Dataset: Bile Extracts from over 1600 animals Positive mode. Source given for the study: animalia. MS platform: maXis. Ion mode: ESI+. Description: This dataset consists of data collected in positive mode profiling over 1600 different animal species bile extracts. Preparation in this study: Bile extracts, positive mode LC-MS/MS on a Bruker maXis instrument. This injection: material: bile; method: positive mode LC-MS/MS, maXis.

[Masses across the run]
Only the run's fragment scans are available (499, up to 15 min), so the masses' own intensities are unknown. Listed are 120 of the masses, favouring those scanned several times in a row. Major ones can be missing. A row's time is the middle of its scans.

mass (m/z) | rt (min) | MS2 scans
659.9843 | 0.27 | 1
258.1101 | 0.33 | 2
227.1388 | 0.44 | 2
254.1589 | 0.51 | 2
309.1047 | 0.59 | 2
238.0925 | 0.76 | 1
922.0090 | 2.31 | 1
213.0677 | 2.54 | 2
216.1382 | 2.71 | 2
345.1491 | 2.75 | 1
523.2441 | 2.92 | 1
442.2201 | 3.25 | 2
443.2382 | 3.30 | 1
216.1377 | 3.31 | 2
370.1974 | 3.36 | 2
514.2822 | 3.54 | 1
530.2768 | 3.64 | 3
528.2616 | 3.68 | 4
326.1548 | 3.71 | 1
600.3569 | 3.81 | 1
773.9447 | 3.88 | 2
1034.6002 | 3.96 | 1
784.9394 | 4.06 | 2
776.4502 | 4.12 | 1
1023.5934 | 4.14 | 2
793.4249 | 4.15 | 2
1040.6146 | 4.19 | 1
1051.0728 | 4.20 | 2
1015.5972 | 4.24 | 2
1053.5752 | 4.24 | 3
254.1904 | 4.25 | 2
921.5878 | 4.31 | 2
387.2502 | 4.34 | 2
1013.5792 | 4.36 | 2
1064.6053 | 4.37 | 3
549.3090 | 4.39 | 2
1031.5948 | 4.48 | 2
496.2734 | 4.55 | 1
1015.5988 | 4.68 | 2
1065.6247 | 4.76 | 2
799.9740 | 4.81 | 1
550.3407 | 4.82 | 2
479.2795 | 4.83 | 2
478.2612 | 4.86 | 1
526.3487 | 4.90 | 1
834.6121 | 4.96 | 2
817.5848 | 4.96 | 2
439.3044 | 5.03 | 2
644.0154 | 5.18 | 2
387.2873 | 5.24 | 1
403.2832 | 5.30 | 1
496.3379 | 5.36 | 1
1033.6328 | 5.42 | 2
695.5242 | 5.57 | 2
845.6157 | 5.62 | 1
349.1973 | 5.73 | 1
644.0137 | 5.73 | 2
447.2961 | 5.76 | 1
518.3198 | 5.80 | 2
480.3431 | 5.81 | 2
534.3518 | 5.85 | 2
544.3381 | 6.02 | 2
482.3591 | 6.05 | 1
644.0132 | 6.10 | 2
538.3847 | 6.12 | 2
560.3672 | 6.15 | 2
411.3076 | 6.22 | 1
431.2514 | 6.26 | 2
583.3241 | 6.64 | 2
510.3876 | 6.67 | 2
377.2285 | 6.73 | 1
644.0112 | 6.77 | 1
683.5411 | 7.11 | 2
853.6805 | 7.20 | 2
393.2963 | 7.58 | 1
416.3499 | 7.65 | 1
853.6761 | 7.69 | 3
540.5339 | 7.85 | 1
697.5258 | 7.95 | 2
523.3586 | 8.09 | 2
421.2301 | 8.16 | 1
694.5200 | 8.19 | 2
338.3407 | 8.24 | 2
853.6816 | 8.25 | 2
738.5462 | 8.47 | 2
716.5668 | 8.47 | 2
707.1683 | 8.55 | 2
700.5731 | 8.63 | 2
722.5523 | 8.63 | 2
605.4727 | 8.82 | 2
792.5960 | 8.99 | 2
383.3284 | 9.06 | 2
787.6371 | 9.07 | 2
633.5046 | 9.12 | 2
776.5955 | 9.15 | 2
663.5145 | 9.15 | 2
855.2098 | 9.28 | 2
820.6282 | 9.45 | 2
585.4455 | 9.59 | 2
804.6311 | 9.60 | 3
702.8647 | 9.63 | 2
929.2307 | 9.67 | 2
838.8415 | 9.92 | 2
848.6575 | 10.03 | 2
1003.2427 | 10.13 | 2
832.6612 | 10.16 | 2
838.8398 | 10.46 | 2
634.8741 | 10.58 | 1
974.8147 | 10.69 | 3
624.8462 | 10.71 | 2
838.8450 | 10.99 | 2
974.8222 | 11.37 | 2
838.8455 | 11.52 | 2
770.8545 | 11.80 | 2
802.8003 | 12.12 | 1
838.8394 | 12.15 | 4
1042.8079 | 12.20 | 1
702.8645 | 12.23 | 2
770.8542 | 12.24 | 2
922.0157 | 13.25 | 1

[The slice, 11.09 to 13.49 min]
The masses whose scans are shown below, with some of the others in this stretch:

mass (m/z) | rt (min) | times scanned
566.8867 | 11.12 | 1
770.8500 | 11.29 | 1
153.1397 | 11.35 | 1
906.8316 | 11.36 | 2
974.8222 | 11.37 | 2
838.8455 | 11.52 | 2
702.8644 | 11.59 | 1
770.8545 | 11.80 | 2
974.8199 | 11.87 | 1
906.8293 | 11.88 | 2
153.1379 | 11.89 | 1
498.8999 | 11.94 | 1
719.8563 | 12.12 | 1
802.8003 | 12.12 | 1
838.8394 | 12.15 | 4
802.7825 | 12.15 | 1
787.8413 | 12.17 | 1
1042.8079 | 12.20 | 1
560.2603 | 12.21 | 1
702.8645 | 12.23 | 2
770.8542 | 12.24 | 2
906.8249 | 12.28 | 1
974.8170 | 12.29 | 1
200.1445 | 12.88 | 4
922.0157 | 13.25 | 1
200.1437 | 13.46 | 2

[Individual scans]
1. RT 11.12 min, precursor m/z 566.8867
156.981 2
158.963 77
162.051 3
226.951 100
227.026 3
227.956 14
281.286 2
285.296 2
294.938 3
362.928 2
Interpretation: Reads as salt cluster ion.

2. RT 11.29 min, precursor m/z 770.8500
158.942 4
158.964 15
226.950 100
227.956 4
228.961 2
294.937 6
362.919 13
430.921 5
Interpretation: Reads as salt cluster ion.

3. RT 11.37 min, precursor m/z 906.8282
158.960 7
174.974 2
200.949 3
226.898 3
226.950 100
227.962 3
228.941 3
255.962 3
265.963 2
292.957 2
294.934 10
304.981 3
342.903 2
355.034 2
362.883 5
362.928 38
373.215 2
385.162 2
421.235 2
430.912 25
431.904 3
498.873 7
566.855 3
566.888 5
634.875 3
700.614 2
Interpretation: Reads as salt cluster ion.

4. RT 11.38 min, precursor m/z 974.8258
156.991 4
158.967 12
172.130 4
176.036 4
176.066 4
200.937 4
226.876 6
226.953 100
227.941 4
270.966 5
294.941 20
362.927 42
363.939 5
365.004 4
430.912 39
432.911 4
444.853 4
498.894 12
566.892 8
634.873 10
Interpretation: Likely salt cluster ion: C14H14O28Na15+.

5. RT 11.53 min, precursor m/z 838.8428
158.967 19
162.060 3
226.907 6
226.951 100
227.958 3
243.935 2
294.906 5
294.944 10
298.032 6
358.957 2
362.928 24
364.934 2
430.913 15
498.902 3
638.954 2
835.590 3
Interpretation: Reads as salt cluster ion.

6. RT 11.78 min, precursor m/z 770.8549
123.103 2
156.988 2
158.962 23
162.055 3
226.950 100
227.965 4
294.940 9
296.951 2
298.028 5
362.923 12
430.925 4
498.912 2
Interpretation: Reads as salt cluster ion.

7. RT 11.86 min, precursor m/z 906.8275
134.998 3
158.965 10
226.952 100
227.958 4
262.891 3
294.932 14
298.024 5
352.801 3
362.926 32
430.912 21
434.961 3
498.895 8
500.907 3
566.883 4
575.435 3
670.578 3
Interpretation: Reads as salt cluster ion.

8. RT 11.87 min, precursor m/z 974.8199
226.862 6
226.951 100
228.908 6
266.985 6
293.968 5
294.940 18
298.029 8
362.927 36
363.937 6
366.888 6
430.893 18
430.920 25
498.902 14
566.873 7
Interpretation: Reads as salt cluster ion.

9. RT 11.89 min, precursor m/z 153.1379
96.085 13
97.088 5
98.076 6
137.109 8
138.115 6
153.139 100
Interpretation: Composition C9H17N2+; not identified further.
Annotated peaks: 153.139 C9H17N2+ precursor | 137.109 C8H13N2+ (CH4 lost)

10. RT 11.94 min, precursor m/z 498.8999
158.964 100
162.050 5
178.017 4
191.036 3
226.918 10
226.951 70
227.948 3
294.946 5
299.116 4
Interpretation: Reads as salt cluster ion.

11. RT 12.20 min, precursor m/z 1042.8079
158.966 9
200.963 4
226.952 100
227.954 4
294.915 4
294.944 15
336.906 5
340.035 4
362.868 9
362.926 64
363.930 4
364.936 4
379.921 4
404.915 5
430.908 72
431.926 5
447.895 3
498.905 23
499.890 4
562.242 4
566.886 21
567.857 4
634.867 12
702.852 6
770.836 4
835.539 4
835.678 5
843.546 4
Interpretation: Reads as salt cluster ion.

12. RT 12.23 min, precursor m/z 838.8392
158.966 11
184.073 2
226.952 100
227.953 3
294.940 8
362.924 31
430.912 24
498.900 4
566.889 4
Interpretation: Reads as salt cluster ion.

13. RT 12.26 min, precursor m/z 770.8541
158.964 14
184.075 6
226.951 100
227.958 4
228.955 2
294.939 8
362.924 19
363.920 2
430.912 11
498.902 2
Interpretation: Reads as salt cluster ion. A better scan would help confirm this.

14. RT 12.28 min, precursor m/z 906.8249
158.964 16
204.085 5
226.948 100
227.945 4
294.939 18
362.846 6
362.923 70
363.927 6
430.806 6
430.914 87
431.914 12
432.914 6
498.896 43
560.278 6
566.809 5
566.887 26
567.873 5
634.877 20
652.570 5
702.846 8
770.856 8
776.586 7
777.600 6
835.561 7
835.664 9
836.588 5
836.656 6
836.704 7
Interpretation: Reads as salt cluster ion.

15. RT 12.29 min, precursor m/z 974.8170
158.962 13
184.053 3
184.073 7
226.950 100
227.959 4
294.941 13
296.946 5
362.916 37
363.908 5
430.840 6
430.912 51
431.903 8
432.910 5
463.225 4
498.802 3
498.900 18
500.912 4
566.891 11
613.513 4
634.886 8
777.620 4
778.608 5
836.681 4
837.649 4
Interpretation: Ion formula probably C63H108NO6+. A better scan would help confirm this. Some main peaks are unassigned, so the spectrum may be mixed.

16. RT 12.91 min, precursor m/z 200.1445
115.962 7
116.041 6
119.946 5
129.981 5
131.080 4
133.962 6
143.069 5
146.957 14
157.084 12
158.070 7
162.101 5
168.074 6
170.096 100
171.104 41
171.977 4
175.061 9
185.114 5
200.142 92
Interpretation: C14H18N+; most likely C14H17N as [M+H]+. No structure assigned. A better scan would help confirm this.
Annotated peaks: 200.142 C14H18N+ precursor | 170.096 C12H12N+ (C2H6 lost)

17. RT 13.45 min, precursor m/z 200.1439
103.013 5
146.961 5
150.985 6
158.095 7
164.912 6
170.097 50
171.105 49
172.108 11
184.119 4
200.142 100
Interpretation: Ion formula probably C14H18N+.
Annotated peaks: 200.142 C14H18N+ precursor | 170.097 C12H12N+ (C2H6 lost) | 158.095 C11H12N+ (C3H6 lost)

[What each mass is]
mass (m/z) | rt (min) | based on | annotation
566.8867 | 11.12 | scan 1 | probably a salt cluster ion
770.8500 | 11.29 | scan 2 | probably a salt cluster ion
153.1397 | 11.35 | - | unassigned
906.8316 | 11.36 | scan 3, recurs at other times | probably a salt cluster ion (perhaps background, or a peak's tail)
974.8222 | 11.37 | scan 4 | probably a salt cluster ion
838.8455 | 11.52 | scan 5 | probably a salt cluster ion
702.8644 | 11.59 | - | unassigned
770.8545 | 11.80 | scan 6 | probably a salt cluster ion
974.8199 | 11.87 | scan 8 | probably a salt cluster ion
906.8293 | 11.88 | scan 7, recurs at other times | probably a salt cluster ion (perhaps background, or a peak's tail)
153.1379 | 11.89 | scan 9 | C9H17N2+
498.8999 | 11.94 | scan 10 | probably a salt cluster ion
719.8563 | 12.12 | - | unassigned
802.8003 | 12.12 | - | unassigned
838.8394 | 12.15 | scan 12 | probably a salt cluster ion
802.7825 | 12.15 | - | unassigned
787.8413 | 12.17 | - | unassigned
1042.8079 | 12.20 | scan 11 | probably a salt cluster ion
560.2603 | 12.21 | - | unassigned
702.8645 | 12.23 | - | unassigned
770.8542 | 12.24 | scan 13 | probably a salt cluster ion
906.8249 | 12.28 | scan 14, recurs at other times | probably a salt cluster ion (perhaps background, or a peak's tail)
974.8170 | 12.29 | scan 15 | tentatively C63H108NO6+ (the spectrum may be mixed)
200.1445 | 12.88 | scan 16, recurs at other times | probably C14H17N [M+H]+ (perhaps background, or a peak's tail)
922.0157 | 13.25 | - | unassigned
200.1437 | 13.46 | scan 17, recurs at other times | tentatively C14H18N+ (perhaps background, or a peak's tail)